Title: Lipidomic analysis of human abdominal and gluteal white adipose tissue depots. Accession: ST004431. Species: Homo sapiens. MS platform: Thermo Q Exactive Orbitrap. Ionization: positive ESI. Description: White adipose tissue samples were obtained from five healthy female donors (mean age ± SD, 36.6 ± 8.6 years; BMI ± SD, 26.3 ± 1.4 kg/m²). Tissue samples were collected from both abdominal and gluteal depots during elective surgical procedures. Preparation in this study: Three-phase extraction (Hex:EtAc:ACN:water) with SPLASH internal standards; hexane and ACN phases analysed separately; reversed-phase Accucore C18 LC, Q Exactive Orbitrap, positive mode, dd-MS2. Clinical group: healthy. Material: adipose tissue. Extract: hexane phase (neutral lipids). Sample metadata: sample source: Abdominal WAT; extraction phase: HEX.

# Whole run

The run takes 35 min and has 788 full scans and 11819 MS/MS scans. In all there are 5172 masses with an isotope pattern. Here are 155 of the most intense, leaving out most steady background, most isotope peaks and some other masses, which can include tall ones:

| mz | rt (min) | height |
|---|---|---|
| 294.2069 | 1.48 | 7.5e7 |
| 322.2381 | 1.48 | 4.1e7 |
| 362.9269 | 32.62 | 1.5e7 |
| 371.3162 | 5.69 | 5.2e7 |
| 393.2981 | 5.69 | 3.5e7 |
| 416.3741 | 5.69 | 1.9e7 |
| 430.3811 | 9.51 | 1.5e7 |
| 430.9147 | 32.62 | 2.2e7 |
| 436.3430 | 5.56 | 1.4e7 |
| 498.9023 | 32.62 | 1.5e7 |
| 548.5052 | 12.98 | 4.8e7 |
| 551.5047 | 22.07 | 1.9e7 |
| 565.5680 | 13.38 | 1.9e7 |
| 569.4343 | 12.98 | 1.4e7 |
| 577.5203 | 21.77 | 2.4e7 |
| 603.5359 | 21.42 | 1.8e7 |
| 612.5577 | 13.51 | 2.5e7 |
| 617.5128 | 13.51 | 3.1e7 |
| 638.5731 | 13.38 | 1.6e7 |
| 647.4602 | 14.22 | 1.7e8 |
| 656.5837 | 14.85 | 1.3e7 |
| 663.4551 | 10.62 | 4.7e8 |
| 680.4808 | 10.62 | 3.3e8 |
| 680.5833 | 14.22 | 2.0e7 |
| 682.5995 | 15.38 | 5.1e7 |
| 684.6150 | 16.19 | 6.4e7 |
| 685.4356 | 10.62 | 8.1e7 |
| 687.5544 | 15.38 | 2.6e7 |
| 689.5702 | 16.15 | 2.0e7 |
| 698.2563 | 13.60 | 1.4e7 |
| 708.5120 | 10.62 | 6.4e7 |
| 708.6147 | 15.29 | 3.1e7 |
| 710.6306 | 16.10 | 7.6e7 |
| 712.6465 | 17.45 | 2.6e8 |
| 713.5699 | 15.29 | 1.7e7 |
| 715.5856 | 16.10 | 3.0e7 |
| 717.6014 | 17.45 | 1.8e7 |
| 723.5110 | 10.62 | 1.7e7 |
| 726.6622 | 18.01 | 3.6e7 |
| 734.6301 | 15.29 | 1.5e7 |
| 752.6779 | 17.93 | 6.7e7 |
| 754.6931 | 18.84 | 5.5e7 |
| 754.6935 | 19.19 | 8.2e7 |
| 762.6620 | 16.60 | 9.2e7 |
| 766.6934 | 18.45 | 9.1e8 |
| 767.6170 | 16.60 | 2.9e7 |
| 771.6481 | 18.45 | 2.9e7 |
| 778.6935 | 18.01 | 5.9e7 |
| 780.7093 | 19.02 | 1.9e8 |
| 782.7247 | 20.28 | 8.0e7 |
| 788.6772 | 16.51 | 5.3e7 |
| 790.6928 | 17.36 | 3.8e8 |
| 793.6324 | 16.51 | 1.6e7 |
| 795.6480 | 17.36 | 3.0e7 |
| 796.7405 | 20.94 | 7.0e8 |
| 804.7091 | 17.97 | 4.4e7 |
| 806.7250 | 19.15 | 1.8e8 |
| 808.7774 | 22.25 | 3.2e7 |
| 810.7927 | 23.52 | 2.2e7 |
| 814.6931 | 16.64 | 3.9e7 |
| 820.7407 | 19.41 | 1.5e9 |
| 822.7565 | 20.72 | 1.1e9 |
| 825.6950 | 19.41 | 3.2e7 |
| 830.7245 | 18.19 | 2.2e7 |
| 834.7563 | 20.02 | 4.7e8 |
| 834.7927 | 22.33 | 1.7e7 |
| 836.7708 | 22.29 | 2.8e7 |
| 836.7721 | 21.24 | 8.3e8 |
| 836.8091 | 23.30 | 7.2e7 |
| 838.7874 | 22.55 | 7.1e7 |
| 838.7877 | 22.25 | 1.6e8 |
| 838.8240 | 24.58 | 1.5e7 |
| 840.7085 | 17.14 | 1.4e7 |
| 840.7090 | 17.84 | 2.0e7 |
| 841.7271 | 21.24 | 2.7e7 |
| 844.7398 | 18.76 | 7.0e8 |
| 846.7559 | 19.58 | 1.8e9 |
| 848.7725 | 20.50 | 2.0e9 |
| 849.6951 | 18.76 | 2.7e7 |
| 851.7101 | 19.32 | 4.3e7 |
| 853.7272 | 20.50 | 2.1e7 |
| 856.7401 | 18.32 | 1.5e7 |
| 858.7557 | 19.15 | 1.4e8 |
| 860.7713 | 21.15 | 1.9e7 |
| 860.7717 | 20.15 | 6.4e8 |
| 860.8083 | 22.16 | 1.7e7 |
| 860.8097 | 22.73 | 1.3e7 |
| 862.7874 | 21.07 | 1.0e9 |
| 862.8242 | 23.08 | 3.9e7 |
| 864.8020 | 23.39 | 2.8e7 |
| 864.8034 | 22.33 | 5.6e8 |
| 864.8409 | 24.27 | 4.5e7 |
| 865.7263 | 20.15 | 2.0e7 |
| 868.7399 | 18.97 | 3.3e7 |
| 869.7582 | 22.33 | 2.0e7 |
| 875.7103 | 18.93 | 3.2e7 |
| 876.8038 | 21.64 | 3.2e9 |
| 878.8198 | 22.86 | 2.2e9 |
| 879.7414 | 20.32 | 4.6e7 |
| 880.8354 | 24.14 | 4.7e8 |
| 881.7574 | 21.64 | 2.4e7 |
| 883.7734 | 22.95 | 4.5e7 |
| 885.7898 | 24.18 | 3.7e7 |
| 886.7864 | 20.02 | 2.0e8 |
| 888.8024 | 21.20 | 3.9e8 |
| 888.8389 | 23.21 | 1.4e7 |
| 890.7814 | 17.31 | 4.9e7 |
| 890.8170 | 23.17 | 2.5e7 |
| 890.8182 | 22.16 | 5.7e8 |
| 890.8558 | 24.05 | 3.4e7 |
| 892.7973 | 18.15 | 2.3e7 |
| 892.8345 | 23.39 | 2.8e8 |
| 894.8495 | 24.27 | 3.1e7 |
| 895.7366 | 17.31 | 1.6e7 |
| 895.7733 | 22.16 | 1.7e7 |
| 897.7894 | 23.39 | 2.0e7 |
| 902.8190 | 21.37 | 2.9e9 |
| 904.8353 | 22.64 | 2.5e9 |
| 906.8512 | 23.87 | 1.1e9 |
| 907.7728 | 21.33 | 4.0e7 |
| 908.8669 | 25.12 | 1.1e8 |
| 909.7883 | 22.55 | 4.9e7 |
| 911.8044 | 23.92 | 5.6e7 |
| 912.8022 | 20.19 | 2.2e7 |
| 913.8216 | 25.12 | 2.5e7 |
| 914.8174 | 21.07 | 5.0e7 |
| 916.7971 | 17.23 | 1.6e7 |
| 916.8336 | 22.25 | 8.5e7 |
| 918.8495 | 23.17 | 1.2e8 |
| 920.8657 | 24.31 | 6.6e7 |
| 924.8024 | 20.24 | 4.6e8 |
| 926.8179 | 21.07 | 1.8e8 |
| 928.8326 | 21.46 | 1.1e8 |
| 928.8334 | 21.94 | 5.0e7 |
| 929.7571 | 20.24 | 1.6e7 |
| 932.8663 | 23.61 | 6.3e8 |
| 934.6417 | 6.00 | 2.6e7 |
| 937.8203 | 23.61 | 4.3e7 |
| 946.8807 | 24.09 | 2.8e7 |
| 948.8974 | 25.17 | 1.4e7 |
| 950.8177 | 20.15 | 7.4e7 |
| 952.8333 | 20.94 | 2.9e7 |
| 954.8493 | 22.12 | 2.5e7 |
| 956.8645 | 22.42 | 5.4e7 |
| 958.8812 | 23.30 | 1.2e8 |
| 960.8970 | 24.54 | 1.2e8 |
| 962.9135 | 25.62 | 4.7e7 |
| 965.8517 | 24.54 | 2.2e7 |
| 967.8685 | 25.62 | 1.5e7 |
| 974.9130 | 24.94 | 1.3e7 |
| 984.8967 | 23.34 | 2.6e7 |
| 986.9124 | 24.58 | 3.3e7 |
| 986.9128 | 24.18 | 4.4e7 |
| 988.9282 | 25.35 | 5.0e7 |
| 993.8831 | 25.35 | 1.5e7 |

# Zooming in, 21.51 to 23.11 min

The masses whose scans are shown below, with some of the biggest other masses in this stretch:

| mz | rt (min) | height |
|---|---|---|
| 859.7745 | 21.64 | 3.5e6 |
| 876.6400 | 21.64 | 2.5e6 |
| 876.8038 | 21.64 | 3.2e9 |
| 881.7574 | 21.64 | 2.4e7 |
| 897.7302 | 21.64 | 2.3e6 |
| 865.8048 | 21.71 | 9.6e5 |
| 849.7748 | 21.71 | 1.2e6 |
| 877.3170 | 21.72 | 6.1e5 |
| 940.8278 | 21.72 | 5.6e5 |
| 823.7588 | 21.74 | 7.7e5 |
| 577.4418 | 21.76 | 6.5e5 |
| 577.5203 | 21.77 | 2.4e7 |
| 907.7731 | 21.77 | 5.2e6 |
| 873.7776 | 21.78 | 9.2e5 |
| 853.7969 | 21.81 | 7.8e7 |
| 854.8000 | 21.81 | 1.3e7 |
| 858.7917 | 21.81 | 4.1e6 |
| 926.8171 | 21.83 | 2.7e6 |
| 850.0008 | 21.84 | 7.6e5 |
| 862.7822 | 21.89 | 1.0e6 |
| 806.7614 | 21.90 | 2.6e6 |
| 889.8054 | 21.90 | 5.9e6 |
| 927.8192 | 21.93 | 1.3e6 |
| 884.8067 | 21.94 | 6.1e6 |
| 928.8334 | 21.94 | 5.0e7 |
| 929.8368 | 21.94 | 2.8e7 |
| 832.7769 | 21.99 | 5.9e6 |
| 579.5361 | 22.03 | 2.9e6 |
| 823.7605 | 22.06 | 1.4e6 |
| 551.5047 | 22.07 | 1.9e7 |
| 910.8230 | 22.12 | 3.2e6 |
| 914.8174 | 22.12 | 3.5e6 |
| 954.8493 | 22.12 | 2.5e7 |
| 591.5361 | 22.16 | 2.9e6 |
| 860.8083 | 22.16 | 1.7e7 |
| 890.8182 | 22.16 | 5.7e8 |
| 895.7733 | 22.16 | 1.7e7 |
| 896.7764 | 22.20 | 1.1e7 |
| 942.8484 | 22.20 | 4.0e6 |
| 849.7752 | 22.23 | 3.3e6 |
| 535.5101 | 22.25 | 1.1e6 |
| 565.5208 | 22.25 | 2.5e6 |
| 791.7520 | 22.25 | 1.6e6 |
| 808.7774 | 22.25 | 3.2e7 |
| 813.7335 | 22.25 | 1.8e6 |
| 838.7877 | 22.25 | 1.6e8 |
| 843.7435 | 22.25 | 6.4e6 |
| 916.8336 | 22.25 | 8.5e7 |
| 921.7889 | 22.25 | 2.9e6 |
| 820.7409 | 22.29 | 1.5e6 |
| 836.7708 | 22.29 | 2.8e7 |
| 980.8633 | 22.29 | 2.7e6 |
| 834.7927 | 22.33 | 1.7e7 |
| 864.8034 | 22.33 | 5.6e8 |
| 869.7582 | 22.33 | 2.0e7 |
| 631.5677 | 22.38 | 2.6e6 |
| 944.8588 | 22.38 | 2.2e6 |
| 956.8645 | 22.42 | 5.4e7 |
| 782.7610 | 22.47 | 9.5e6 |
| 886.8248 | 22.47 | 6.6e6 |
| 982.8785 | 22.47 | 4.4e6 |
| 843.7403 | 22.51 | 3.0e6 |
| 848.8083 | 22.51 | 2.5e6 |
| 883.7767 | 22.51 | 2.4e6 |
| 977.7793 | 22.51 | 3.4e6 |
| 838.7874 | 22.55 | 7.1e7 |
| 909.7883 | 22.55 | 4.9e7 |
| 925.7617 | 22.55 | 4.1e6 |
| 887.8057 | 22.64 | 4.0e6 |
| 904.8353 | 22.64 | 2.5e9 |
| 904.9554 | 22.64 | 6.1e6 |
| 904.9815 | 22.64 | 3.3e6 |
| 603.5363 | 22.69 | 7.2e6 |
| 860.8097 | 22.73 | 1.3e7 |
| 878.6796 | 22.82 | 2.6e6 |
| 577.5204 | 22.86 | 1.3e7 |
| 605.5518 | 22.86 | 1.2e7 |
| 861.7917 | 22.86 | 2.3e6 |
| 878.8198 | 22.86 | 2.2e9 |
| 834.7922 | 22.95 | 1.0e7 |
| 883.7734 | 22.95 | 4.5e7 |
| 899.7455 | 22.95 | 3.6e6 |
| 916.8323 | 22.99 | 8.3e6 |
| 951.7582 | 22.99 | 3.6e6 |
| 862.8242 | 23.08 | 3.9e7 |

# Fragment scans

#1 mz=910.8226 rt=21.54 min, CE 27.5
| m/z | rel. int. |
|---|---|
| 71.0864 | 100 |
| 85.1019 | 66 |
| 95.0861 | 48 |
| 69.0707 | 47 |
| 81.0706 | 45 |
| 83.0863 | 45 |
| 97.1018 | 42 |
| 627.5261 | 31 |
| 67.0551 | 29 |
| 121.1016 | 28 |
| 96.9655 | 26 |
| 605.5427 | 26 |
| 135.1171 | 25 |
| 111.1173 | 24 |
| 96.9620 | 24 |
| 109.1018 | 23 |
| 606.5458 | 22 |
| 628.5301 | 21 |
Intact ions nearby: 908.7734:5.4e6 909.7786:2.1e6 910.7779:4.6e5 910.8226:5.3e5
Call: Ion formula probably C59H108NO5+. Estimated probability 0.52.
Fragment ions: m/z 627.5261 C40H69NO4+•; m/z 605.5427 C38H71NO4+•; m/z 111.1173 C8H15+; m/z 109.1018 C8H13+; m/z 97.1018 C7H13+; m/z 95.0861 C7H11+; m/z 85.1019 C6H13+; m/z 83.0863 C6H11+; m/z 81.0706 C6H9+; m/z 71.0864 C5H11+; m/z 69.0707 C5H9+; m/z 67.0551 C5H7+

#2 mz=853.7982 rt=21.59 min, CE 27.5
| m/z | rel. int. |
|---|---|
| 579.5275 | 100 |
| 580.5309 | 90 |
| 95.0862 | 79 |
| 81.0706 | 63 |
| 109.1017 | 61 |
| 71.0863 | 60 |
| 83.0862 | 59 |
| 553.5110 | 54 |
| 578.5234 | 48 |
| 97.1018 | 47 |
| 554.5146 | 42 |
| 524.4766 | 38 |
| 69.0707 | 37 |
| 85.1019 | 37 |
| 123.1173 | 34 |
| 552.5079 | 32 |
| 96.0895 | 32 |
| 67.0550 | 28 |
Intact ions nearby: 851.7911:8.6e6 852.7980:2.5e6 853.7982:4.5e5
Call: Ion formula C52H105N2O6+; adduct and structure open. Another ion of the same compound would help confirm this. Estimated probability 0.95.
Fragment ions: m/z 580.5309 C36H70NO4+; m/z 109.1017 C8H13+; m/z 97.1018 C7H13+; m/z 95.0862 C7H11+; m/z 85.1019 C6H13+; m/z 83.0862 C6H11+; m/z 81.0706 C6H9+; m/z 71.0863 C5H11+; m/z 69.0707 C5H9+; m/z 67.0550 C5H7+

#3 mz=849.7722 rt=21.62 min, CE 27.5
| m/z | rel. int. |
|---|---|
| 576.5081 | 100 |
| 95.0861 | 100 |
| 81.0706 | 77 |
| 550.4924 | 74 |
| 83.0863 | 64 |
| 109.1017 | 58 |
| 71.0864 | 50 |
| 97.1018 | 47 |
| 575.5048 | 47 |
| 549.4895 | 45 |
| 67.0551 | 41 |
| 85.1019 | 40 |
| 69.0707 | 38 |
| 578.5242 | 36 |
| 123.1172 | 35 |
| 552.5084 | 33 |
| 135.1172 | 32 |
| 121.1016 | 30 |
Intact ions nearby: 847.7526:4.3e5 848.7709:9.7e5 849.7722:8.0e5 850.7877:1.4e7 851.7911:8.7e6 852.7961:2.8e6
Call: Ion formula C53H102NO6+; adduct and structure open. Estimated probability 0.98. Likely class: Glycerolipids. What was isolated is the M+1 isotope of that ion.

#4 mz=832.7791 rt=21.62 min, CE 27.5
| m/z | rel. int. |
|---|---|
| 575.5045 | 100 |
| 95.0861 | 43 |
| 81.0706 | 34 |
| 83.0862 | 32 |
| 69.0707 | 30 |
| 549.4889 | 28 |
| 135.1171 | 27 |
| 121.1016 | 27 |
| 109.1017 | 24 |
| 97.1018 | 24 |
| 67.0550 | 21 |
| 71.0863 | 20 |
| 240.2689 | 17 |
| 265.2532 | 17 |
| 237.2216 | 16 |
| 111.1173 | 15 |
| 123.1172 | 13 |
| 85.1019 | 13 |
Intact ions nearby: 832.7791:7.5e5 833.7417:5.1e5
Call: Ion formula probably C53H102NO5+.
Fragment ions: m/z 575.5045 C37H67O4+; m/z 549.4889 C35H65O4+; m/z 265.2532 C18H33O+; m/z 240.2689 C16H34N+; m/z 237.2216 C16H29O+; m/z 111.1173 C8H15+; m/z 109.1017 C8H13+; m/z 97.1018 C7H13+; m/z 95.0861 C7H11+; m/z 85.1019 C6H13+; m/z 83.0862 C6H11+; m/z 81.0706 C6H9+; m/z 71.0863 C5H11+; m/z 69.0707 C5H9+; m/z 67.0550 C5H7+

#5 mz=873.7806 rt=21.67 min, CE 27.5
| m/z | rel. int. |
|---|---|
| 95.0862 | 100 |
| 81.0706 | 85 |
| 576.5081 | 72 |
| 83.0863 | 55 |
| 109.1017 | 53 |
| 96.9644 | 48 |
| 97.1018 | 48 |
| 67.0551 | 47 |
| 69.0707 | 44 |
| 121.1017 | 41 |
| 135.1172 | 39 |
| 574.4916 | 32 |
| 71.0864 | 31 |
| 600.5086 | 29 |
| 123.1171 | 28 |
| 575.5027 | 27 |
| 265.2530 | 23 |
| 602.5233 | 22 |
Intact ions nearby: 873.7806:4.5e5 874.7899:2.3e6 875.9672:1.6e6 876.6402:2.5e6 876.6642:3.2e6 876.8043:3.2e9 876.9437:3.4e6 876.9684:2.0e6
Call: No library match. No formula scored well. Low-mass fragments fit 109.1017 C8H13+, 97.1018 C7H13+, 95.0862 C7H11+, 83.0863 C6H11+, 81.0706 C6H9+, 71.0864 C5H11+, 69.0707 C5H9+, 67.0551 C5H7+.

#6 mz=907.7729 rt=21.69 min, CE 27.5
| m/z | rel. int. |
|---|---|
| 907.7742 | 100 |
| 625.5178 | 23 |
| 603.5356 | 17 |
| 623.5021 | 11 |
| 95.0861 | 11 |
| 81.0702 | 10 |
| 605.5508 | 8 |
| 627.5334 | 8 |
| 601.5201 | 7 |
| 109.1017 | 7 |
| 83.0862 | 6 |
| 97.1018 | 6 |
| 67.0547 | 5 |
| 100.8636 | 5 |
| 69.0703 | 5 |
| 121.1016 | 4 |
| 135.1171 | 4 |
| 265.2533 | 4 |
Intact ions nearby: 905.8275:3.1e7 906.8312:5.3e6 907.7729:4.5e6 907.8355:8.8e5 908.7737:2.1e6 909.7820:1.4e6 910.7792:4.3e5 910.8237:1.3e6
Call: C57H104NaO6+; most likely C57H104O6 as [M+Na]+. No structure assigned. Estimated probability 0.89. Likely class: Glycerolipids.
Fragment ions: m/z 907.7742 C57H104NaO6+ (precursor); m/z 627.5334 C39H72NaO4+; m/z 625.5178 C39H70NaO4+; m/z 623.5021 C39H68NaO4+; m/z 605.5508 C37H74NaO4+; m/z 265.2533 C18H33O+; m/z 109.1017 C8H13+; m/z 97.1018 C7H13+; m/z 95.0861 C7H11+; m/z 83.0862 C6H11+; m/z 81.0702 C6H9+; m/z 69.0703 C5H9+; m/z 67.0547 C5H7+

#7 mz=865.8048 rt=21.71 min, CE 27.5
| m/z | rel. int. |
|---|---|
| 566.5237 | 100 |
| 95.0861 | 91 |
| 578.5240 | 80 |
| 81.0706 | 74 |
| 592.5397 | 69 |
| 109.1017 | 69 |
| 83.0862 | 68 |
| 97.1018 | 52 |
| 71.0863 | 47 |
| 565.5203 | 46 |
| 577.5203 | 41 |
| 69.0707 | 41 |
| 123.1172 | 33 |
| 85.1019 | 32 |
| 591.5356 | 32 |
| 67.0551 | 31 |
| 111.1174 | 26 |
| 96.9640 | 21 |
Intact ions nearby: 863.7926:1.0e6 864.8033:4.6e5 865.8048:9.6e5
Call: Ion formula C54H106NO6+; adduct and structure open. Estimated probability 0.98. Likely class: Glycerolipids. What was isolated is the M+1 isotope of that ion.

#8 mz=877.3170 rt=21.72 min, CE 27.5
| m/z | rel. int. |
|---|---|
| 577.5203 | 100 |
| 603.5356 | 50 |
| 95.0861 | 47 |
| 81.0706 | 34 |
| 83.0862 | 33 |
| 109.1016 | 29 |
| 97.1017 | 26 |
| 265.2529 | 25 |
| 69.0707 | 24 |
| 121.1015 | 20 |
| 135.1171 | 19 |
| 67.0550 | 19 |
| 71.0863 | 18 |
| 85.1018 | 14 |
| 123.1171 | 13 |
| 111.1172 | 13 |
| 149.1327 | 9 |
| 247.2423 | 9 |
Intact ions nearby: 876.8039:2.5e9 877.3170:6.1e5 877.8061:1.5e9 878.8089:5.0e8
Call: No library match. No formula scored well. Low-mass fragments fit 111.1172 C8H15+, 109.1016 C8H13+, 97.1017 C7H13+, 95.0861 C7H11+, 85.1018 C6H13+, 83.0862 C6H11+, 81.0706 C6H9+, 71.0863 C5H11+, 69.0707 C5H9+, 67.0550 C5H7+. The spectrum may be mixed.

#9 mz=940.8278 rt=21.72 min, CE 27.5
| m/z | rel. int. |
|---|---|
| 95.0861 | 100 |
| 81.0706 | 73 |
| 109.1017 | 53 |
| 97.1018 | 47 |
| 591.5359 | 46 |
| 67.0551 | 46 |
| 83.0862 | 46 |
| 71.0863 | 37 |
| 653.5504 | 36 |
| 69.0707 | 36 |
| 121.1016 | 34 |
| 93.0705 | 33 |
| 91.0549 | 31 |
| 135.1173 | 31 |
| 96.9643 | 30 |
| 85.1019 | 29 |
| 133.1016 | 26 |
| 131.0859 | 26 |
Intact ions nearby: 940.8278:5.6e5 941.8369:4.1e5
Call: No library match. No formula scored well. Low-mass fragments fit 133.1016 C10H13+, 131.0859 C10H11+, 109.1017 C8H13+, 97.1018 C7H13+, 95.0861 C7H11+, 93.0705 C7H9+, 91.0549 C7H7+, 85.1019 C6H13+, 83.0862 C6H11+, 81.0706 C6H9+, 71.0863 C5H11+, 69.0707 C5H9+, 67.0551 C5H7+. Possible markers: 91.0549 (benzyl or tropylium).

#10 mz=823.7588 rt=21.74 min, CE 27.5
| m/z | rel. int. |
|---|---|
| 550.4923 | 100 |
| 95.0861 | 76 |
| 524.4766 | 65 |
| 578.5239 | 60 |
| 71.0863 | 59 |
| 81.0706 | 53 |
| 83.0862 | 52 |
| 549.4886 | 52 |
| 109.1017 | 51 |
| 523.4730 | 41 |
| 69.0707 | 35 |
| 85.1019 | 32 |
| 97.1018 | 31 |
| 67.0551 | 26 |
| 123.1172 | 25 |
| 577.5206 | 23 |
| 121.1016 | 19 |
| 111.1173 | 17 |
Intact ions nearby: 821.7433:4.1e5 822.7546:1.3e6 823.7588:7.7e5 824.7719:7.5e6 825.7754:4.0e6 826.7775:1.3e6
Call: Ion formula probably C51H100NO6+. What was isolated is the M+1 isotope of that ion. Estimated probability 0.78.

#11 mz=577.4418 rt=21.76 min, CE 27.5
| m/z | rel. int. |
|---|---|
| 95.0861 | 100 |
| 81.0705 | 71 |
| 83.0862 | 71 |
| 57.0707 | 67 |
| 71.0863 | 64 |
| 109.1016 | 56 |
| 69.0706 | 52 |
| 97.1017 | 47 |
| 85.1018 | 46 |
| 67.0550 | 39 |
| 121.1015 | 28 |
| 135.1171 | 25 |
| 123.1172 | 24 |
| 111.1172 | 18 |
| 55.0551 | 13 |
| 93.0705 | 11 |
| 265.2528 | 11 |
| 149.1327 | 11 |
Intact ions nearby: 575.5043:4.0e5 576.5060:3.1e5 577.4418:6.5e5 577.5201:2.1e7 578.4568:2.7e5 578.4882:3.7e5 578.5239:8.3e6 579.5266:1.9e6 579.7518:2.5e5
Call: Ion formula probably C33H62NaO6+. The spectrum may be mixed.
Fragment ions: m/z 111.1172 C8H15+; m/z 109.1016 C8H13+; m/z 97.1017 C7H13+; m/z 95.0861 C7H11+; m/z 93.0705 C7H9+; m/z 85.1018 C6H13+; m/z 83.0862 C6H11+; m/z 81.0705 C6H9+; m/z 71.0863 C5H11+; m/z 69.0706 C5H9+; m/z 67.0550 C5H7+; m/z 57.0707 C4H9+; m/z 55.0551 C4H7+

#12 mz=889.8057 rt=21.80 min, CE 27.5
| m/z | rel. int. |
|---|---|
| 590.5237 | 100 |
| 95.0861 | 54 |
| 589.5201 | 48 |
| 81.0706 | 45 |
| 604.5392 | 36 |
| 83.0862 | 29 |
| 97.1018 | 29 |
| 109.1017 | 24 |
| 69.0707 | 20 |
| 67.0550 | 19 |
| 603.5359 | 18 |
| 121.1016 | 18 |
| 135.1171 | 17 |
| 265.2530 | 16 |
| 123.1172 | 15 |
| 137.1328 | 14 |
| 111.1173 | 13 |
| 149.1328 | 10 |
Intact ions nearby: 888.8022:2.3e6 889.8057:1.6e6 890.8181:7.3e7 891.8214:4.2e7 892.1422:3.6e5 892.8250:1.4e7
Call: Ion formula C56H106NO6+; adduct and structure open. Estimated probability 0.98. Likely class: Glycerolipids. What was isolated is the M+1 isotope of that ion.

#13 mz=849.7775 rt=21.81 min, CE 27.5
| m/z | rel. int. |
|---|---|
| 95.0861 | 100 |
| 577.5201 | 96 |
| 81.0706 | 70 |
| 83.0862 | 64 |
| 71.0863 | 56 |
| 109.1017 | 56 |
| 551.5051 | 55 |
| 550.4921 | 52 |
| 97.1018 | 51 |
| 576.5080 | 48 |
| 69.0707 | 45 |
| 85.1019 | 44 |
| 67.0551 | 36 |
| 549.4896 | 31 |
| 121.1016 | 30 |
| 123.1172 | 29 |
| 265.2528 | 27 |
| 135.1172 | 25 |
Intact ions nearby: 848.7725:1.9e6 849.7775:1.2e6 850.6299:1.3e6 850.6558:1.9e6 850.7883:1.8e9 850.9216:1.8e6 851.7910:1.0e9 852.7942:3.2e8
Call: Ion formula probably C53H102NO6+.

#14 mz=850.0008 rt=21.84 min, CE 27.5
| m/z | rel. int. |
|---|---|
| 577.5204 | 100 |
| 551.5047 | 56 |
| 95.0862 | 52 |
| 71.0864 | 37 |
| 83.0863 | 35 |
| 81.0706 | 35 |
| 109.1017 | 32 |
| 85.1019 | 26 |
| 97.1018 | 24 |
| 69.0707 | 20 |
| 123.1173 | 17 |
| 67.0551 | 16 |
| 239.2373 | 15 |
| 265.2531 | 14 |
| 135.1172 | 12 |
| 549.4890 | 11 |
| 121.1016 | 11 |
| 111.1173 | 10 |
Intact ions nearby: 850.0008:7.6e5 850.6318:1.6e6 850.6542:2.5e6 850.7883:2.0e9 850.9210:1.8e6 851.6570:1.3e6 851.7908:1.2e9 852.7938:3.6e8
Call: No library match. No formula scored well. Low-mass fragments fit 111.1173 C8H15+, 109.1017 C8H13+, 97.1018 C7H13+, 95.0862 C7H11+, 85.1019 C6H13+, 83.0863 C6H11+, 81.0706 C6H9+, 71.0864 C5H11+, 69.0707 C5H9+, 67.0551 C5H7+. The spectrum may be mixed.

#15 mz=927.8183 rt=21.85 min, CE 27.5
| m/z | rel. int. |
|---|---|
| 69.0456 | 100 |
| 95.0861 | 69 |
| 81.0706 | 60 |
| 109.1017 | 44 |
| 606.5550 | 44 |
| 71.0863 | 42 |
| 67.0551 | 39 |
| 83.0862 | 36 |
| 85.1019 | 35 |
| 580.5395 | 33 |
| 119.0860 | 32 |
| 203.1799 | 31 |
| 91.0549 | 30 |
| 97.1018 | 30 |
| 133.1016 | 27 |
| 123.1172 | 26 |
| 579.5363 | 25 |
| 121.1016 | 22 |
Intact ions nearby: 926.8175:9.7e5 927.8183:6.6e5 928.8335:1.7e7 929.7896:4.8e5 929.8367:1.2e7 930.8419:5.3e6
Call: Ion formula C59H108NO6+; adduct and structure open. Estimated probability 0.97. Likely class: Glycerolipids. What was isolated is the M+1 isotope of that ion.

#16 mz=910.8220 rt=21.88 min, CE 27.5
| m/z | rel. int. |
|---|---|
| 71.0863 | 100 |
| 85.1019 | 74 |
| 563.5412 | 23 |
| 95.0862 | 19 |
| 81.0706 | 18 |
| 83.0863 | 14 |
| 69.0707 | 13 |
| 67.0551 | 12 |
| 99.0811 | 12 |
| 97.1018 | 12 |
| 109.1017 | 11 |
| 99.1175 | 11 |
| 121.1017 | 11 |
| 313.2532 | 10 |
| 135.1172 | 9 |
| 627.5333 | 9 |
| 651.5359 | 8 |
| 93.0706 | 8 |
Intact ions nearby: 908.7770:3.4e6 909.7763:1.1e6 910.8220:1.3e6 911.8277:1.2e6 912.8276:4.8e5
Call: Ion formula probably C59H108NO5+. Estimated probability 0.52.
Fragment ions: m/z 563.5412 C37H71O3+; m/z 313.2532 C22H33O+; m/z 109.1017 C8H13+; m/z 99.1175 C7H15+; m/z 99.0811 C6H11O+; m/z 97.1018 C7H13+; m/z 95.0862 C7H11+; m/z 93.0706 C7H9+; m/z 85.1019 C6H13+; m/z 83.0863 C6H11+; m/z 81.0706 C6H9+; m/z 71.0863 C5H11+; m/z 69.0707 C5H9+; m/z 67.0551 C5H7+

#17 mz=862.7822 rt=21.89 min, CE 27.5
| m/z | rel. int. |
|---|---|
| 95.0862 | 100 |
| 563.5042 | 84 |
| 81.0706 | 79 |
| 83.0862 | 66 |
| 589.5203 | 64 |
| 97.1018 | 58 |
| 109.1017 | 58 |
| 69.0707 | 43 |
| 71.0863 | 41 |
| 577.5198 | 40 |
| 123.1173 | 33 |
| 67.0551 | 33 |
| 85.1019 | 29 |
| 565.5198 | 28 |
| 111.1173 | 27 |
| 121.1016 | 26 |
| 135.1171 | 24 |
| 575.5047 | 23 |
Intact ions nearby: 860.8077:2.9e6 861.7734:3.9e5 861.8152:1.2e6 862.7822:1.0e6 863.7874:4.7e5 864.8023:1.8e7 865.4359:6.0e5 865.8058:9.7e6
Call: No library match. No formula scored well. Low-mass fragments fit 111.1173 C8H15+, 109.1017 C8H13+, 97.1018 C7H13+, 95.0862 C7H11+, 85.1019 C6H13+, 83.0862 C6H11+, 81.0706 C6H9+, 71.0863 C5H11+, 69.0707 C5H9+, 67.0551 C5H7+.

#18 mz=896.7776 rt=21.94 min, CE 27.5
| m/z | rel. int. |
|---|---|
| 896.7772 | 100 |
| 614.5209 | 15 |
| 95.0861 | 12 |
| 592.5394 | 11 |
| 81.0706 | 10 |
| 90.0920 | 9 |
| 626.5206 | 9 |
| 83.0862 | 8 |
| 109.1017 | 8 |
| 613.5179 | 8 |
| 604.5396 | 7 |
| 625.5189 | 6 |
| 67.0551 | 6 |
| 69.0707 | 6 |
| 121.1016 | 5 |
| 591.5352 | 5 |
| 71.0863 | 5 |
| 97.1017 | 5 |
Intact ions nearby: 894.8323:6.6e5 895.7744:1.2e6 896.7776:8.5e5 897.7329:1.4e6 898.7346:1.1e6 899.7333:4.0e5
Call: Ion formula probably C56H104NaO6+. Estimated probability 0.90. Likely class: Glycerolipids. What was isolated is the M+1 isotope of that ion.

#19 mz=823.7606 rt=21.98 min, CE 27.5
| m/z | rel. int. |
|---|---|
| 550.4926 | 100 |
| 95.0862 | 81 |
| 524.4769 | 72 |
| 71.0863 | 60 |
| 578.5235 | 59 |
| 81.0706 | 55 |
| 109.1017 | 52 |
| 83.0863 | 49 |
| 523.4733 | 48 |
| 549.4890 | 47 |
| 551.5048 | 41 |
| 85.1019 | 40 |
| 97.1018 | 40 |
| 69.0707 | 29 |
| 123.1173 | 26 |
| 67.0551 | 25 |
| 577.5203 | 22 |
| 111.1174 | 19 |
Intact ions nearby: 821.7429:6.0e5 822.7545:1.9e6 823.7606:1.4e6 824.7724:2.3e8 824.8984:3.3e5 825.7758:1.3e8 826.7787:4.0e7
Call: Ion formula probably C51H100NO6+. What was isolated is the M+1 isotope of that ion. Estimated probability 0.78.

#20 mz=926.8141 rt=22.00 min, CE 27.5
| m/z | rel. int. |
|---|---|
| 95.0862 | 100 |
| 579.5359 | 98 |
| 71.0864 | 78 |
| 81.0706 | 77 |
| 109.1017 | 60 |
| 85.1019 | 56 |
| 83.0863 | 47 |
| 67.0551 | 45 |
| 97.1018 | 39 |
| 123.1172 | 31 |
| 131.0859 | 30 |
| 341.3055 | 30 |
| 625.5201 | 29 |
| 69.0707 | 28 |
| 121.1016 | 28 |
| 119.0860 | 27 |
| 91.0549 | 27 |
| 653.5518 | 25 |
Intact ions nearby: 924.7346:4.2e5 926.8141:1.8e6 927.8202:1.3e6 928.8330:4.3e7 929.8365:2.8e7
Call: C59H108NO6+; most likely C59H104O6 as [M+NH4]+. No structure assigned. Estimated probability 0.99. Likely class: Glycerolipids.
Fragment ions: m/z 653.5518 C43H73O4+; m/z 625.5201 C41H69O4+; m/z 579.5359 C37H71O4+; m/z 341.3055 C21H41O3+; m/z 131.0859 C10H11+; m/z 119.0860 C9H11+; m/z 109.1017 C8H13+; m/z 97.1018 C7H13+; m/z 95.0862 C7H11+; m/z 91.0549 C7H7+; m/z 85.1019 C6H13+; m/z 83.0863 C6H11+; m/z 81.0706 C6H9+; m/z 71.0864 C5H11+; m/z 69.0707 C5H9+; m/z 67.0551 C5H7+

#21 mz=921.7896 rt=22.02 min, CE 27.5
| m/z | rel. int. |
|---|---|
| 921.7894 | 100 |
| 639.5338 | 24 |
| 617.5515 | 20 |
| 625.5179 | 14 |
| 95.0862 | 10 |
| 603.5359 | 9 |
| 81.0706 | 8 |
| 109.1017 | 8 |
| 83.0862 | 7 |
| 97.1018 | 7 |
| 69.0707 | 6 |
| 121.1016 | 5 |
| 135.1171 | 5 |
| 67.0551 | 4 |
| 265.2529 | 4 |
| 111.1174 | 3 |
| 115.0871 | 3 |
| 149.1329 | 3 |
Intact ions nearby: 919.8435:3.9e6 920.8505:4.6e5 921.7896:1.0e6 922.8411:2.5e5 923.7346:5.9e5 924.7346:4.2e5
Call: Ion formula probably C58H106NaO6+.
Fragment ions: m/z 921.7894 C58H106NaO6+ (precursor); m/z 639.5338 C40H72NaO4+; m/z 625.5179 C39H70NaO4+; m/z 265.2529 C18H33O+; m/z 111.1174 C8H15+; m/z 109.1017 C8H13+; m/z 97.1018 C7H13+; m/z 95.0862 C7H11+; m/z 83.0862 C6H11+; m/z 81.0706 C6H9+; m/z 69.0707 C5H9+; m/z 67.0551 C5H7+

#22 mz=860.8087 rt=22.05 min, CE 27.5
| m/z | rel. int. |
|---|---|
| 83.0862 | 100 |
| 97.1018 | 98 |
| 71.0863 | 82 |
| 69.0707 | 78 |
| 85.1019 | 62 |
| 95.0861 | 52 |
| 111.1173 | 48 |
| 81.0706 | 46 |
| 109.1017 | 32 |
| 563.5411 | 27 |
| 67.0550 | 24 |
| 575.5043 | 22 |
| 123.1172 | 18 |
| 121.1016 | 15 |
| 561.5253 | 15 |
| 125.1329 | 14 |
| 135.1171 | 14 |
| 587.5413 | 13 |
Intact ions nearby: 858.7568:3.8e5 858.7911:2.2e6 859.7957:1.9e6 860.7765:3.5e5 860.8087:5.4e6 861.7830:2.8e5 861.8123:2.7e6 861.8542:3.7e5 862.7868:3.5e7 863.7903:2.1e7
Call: C55H106NO5+; most likely C55H102O5 as [M+NH4]+. No structure assigned. Estimated probability 0.81. Likely class: Glycerolipids.
Fragment ions: m/z 587.5413 C39H71O3+; m/z 575.5043 C37H67O4+; m/z 563.5411 C37H71O3+; m/z 561.5253 C37H69O3+; m/z 125.1329 C9H17+; m/z 111.1173 C8H15+; m/z 109.1017 C8H13+; m/z 97.1018 C7H13+; m/z 95.0861 C7H11+; m/z 85.1019 C6H13+; m/z 83.0862 C6H11+; m/z 81.0706 C6H9+; m/z 71.0863 C5H11+; m/z 69.0707 C5H9+; m/z 67.0550 C5H7+

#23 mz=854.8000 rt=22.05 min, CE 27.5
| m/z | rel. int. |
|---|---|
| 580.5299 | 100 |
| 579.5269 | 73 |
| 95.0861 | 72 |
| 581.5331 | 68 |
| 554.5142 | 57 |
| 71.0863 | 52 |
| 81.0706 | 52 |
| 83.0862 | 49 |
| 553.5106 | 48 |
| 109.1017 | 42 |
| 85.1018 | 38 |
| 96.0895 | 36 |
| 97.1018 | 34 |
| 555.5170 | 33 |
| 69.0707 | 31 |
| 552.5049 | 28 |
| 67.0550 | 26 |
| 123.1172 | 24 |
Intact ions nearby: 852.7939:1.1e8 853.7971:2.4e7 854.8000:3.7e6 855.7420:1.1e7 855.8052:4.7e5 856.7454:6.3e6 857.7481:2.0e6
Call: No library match. No formula scored well. Low-mass fragments fit 109.1017 C8H13+, 97.1018 C7H13+, 95.0861 C7H11+, 85.1018 C6H13+, 83.0862 C6H11+, 81.0706 C6H9+, 71.0863 C5H11+, 69.0707 C5H9+, 67.0550 C5H7+.

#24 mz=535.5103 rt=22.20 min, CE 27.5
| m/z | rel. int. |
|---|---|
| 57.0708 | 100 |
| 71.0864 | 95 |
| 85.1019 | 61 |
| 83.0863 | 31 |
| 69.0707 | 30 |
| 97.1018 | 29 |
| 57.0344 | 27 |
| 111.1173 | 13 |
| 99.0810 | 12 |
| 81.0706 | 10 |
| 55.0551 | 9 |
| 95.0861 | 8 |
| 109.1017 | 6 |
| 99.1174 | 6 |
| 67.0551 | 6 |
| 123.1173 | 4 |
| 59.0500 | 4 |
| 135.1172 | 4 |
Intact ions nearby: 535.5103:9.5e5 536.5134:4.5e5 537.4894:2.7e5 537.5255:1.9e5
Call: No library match. No formula scored well. Low-mass fragments fit 111.1173 C8H15+, 109.1017 C8H13+, 99.1174 C7H15+, 99.0810 C6H11O+, 97.1018 C7H13+, 95.0861 C7H11+, 85.1019 C6H13+, 83.0863 C6H11+, 81.0706 C6H9+, 71.0864 C5H11+, 69.0707 C5H9+, 67.0551 C5H7+.

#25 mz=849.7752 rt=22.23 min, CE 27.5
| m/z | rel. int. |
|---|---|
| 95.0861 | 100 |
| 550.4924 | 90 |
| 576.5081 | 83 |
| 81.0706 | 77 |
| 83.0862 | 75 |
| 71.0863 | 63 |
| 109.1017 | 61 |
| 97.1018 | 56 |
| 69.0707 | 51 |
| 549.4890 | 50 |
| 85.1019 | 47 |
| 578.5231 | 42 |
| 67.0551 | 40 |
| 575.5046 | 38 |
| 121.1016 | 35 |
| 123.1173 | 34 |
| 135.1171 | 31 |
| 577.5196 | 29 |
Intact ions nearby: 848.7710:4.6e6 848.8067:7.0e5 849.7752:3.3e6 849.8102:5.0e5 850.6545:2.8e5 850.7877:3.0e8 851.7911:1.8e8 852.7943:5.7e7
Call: Ion formula probably C53H102NO6+.

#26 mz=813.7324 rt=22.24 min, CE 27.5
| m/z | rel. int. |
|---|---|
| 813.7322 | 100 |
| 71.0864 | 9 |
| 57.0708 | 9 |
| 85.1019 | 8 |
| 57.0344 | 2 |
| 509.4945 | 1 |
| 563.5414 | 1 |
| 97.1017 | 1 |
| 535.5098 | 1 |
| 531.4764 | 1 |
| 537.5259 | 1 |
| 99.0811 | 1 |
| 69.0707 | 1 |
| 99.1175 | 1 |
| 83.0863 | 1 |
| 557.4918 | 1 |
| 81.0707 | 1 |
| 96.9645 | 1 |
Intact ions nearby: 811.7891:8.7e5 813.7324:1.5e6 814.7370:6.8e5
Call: Ion formula probably C51H98NaO5+.
Fragment ions: m/z 813.7322 C51H98NaO5+ (precursor); m/z 557.4918 C35H66NaO3+; m/z 537.5259 C35H69O3+; m/z 531.4764 C33H64NaO3+; m/z 509.4945 C33H65O3+; m/z 99.1175 C7H15+; m/z 99.0811 C6H11O+; m/z 97.1017 C7H13+; m/z 85.1019 C6H13+; m/z 83.0863 C6H11+; m/z 81.0707 C6H9+; m/z 71.0864 C5H11+; m/z 69.0707 C5H9+; m/z 57.0708 C4H9+; m/z 57.0344 C3H5O+

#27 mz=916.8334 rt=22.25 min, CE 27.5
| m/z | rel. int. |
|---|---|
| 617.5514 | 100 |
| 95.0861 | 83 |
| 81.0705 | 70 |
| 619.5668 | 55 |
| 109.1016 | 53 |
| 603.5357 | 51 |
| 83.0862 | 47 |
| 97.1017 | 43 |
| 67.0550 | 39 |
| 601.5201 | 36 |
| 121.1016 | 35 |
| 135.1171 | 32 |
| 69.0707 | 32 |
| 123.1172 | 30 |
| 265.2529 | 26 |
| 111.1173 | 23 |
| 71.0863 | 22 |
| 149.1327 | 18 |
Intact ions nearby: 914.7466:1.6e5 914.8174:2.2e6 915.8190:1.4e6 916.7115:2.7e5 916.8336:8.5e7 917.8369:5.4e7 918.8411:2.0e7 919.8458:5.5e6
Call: triacylglycerol; TG 55:3; C58H106O6; [M+NH4]+.
Fragment ions: m/z 619.5668 C40H75O4+; m/z 617.5514 C40H73O4+; m/z 603.5357 C39H71O4+; m/z 601.5201 C39H69O4+; m/z 265.2529 C18H33O+; m/z 111.1173 C8H15+; m/z 109.1016 C8H13+; m/z 97.1017 C7H13+; m/z 95.0861 C7H11+; m/z 83.0862 C6H11+; m/z 81.0705 C6H9+; m/z 71.0863 C5H11+; m/z 69.0707 C5H9+; m/z 67.0550 C5H7+

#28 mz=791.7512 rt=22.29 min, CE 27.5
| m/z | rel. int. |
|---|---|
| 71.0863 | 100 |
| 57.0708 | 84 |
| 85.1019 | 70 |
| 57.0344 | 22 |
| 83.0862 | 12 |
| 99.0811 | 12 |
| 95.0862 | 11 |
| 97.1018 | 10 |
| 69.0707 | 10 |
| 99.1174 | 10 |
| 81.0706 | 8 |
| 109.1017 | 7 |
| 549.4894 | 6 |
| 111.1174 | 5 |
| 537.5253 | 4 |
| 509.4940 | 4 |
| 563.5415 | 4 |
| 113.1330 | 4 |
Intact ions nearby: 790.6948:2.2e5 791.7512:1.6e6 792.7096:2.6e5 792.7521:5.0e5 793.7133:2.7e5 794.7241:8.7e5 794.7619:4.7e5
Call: Appears at about the same time as scan 26, and together they fit one molecule, C51H98O5, as [M+Na]+ there and [M+H]+ here. The ion is then C51H99O5+.
Fragment ions: m/z 563.5415 C37H71O3+; m/z 549.4894 C35H65O4+; m/z 537.5253 C35H69O3+; m/z 509.4940 C33H65O3+; m/z 111.1174 C8H15+; m/z 109.1017 C8H13+; m/z 99.1174 C7H15+; m/z 99.0811 C6H11O+; m/z 97.1018 C7H13+; m/z 95.0862 C7H11+; m/z 85.1019 C6H13+; m/z 83.0862 C6H11+; m/z 81.0706 C6H9+; m/z 71.0863 C5H11+; m/z 69.0707 C5H9+; m/z 57.0708 C4H9+; m/z 57.0344 C3H5O+

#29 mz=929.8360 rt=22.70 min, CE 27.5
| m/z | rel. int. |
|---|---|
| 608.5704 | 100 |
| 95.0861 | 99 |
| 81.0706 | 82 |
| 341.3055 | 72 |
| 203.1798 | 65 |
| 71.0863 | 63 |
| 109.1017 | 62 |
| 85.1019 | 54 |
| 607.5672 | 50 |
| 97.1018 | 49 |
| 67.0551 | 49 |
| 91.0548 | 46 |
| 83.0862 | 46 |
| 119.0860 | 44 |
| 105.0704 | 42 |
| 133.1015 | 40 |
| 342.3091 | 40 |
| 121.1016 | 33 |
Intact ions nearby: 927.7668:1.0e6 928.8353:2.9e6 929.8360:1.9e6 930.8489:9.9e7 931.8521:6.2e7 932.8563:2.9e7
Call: Ion formula C59H110NO6+; adduct and structure open. Estimated probability 0.98. Likely class: Glycerolipids. What was isolated is the M+1 isotope of that ion.

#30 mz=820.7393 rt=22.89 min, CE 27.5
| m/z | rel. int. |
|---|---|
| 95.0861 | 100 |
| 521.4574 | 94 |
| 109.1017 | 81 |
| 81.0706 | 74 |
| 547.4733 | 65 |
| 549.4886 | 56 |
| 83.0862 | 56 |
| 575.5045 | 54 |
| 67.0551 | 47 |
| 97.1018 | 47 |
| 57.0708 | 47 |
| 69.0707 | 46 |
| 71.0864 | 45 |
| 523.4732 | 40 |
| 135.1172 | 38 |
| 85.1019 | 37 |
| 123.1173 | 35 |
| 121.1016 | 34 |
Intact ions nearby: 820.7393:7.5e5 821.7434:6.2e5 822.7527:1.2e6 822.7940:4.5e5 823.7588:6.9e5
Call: [M+NH4]+ of TG 48:2, C51H94O6 (rule-based lipid annotation). Only the total of carbons and double bonds is known.
Fragment ions: m/z 575.5045 C37H67O4+; m/z 549.4886 C35H65O4+; m/z 547.4733 C35H63O4+; m/z 523.4732 C33H63O4+; m/z 521.4574 C33H61O4+; m/z 109.1017 C8H13+; m/z 97.1018 C7H13+; m/z 95.0861 C7H11+; m/z 85.1019 C6H13+; m/z 83.0862 C6H11+; m/z 81.0706 C6H9+; m/z 71.0864 C5H11+; m/z 69.0707 C5H9+; m/z 67.0551 C5H7+; m/z 57.0708 C4H9+

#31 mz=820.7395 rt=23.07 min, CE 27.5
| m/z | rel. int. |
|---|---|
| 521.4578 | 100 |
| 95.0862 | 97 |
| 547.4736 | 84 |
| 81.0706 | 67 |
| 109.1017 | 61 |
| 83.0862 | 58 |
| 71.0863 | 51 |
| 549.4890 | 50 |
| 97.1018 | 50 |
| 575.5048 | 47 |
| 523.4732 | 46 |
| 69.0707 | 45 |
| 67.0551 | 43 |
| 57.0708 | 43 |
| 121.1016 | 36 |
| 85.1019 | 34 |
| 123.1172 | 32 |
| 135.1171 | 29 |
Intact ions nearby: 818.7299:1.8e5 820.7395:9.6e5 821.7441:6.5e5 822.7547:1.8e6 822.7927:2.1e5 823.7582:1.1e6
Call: triacylglycerol; TG 48:2; C51H94O6; [M+NH4]+.
Fragment ions: m/z 575.5048 C37H67O4+; m/z 549.4890 C35H65O4+; m/z 547.4736 C35H63O4+; m/z 523.4732 C33H63O4+; m/z 521.4578 C33H61O4+; m/z 109.1017 C8H13+; m/z 97.1018 C7H13+; m/z 95.0862 C7H11+; m/z 85.1019 C6H13+; m/z 83.0862 C6H11+; m/z 81.0706 C6H9+; m/z 71.0863 C5H11+; m/z 69.0707 C5H9+; m/z 67.0551 C5H7+; m/z 57.0708 C4H9+

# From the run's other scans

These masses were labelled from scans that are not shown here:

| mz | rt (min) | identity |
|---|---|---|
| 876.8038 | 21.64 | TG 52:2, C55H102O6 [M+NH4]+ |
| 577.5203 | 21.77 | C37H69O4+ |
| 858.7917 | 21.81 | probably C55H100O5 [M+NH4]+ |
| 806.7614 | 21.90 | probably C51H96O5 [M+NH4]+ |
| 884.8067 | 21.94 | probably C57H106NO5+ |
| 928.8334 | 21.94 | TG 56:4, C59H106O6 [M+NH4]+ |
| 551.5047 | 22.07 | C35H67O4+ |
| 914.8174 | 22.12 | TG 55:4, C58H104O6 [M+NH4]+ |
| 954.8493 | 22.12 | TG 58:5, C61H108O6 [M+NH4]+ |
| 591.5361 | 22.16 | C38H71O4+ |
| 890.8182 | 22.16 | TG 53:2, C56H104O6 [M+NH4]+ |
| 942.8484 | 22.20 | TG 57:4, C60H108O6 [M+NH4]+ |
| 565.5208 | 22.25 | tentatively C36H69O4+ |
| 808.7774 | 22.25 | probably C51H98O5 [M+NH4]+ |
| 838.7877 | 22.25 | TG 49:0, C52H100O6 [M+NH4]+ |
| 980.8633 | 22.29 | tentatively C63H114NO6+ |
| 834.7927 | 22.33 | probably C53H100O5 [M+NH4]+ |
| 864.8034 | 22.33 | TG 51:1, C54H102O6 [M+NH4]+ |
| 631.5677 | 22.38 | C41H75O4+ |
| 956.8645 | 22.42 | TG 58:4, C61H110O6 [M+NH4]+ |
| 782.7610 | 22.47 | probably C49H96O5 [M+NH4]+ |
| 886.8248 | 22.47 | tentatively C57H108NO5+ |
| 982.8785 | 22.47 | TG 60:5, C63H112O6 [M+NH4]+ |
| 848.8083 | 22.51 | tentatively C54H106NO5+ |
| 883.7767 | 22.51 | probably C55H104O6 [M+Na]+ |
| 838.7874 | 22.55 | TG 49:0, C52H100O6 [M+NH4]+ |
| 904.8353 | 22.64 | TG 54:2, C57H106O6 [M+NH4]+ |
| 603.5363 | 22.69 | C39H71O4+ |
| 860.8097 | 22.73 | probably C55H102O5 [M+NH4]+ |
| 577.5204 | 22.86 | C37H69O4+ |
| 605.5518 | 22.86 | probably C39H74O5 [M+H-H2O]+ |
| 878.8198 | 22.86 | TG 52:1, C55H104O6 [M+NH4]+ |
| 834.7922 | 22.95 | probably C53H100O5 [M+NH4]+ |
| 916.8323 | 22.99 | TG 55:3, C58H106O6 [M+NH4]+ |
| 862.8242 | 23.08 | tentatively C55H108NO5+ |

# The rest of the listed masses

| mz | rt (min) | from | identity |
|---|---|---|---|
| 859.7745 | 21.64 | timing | probably [M+H]+ of the molecule that gives 876.8038 (TG 52:2) |
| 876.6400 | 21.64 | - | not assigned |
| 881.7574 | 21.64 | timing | probably [M+Na]+ of the molecule that gives 876.8038 (TG 52:2) |
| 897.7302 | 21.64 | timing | probably [M+K]+ of the molecule that gives 876.8038 (TG 52:2) |
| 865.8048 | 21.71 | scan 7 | perhaps an isotope peak of C54H106NO6+ |
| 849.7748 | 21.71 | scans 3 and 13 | perhaps an isotope peak of C53H102NO6+ |
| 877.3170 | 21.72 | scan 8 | not assigned |
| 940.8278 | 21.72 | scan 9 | not assigned |
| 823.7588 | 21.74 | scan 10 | perhaps an isotope peak of C51H100NO6+ |
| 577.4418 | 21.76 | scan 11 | tentatively C33H62NaO6+ (the spectrum may be mixed) |
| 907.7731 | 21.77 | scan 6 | probably C57H104O6 [M+Na]+ |
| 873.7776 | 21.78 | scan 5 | not assigned |
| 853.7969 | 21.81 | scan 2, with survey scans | probably an isotope peak of 850.7882, and not the ion that its scan alone suggests |
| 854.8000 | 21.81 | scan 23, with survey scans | probably an isotope peak of 850.7882 |
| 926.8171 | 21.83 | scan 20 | probably C59H104O6 [M+NH4]+ |
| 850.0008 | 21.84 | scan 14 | not assigned |
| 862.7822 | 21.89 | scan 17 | not assigned |
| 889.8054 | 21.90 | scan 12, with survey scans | probably an isotope peak of 888.8013 |
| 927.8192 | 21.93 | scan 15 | perhaps an isotope peak of C59H108NO6+ |
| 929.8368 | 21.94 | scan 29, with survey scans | probably an isotope peak of 928.8334 |
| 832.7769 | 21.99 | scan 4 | tentatively C53H102NO5+ |
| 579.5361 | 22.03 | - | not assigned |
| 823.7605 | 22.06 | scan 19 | perhaps an isotope peak of C51H100NO6+ |
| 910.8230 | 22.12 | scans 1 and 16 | tentatively C59H108NO5+ |
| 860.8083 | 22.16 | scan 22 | probably C55H102O5 [M+NH4]+ |
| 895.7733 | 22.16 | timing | probably [M+Na]+ of the molecule that gives 890.8182 (TG 53:2) |
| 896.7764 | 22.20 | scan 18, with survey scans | probably an isotope peak of 895.7733 |
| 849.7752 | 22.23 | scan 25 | perhaps an isotope peak of C53H102NO6+ |
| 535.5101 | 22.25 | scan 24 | not assigned |
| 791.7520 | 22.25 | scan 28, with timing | probably [M+H]+ of the molecule that gives 808.7774 (C51H98O5) |
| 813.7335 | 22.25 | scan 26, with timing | probably [M+Na]+ of the molecule that gives 808.7774 (C51H98O5) |
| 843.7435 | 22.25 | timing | probably [M+Na]+ of the molecule that gives 838.7877 (TG 49:0) |
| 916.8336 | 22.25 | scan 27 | TG 55:3, C58H106O6 [M+NH4]+ |
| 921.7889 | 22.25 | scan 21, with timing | probably [M+Na]+ of the molecule that gives 916.8336 (TG 55:3) |
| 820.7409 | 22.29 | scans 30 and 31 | TG 48:2, C51H94O6 [M+NH4]+ |
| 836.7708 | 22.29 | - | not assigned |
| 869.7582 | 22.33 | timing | probably [M+Na]+ of the molecule that gives 864.8034 (TG 51:1) |
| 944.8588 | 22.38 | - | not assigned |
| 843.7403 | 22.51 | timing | probably [M+Na]+ of the molecule that gives 838.7874 (TG 49:0) |
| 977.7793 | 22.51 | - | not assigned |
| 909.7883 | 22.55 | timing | probably [M+Na]+ of the molecule that gives 904.8353 (TG 54:2) |
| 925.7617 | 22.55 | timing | probably [M+K]+ of the molecule that gives 904.8353 (TG 54:2) |
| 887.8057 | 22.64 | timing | probably [M+H]+ of the molecule that gives 904.8353 (TG 54:2) |
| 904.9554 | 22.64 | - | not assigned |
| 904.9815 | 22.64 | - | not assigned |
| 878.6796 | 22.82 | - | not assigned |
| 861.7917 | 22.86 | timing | probably [M+H]+ of the molecule that gives 878.8198 (TG 52:1) |
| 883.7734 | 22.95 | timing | probably [M+Na]+ of the molecule that gives 878.8198 (TG 52:1) |
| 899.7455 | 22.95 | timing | probably [M+K]+ of the molecule that gives 878.8198 (TG 52:1) |
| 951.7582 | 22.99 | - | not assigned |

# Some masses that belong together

- At 21.64 min, 4 masses probably come from one molecule, TG 52:2 (C55H102O6): 876.8038 [M+NH4]+, 859.7745 [M+H]+, 881.7574 [M+Na]+ and 897.7302 [M+K]+.
- At 22.16 min, 2 masses probably come from one molecule, TG 53:2 (C56H104O6): 890.8182 [M+NH4]+ and 895.7733 [M+Na]+.
- At 22.25 min, 2 masses probably come from one molecule, TG 55:3 (C58H106O6): 916.8336 [M+NH4]+ and 921.7889 [M+Na]+.
- At 22.25 min, 2 masses probably come from one molecule, TG 49:0 (C52H100O6): 838.7877 [M+NH4]+ and 843.7435 [M+Na]+.
- At 22.25 min, 3 masses probably come from one molecule, C51H98O5: 808.7774 [M+NH4]+, 791.7520 [M+H]+ and 813.7335 [M+Na]+.
- At 22.33 min, 2 masses probably come from one molecule, TG 51:1 (C54H102O6): 864.8034 [M+NH4]+ and 869.7582 [M+Na]+.
- At 22.55 min, 2 masses probably come from one molecule, TG 49:0 (C52H100O6): 838.7874 [M+NH4]+ and 843.7403 [M+Na]+.
- At 22.64 min, 4 masses probably come from one molecule, TG 54:2 (C57H106O6): 904.8353 [M+NH4]+, 887.8057 [M+H]+, 909.7883 [M+Na]+ and 925.7617 [M+K]+.
- At 22.86 min, 4 masses probably come from one molecule, TG 52:1 (C55H104O6): 878.8198 [M+NH4]+, 861.7917 [M+H]+, 883.7734 [M+Na]+ and 899.7455 [M+K]+.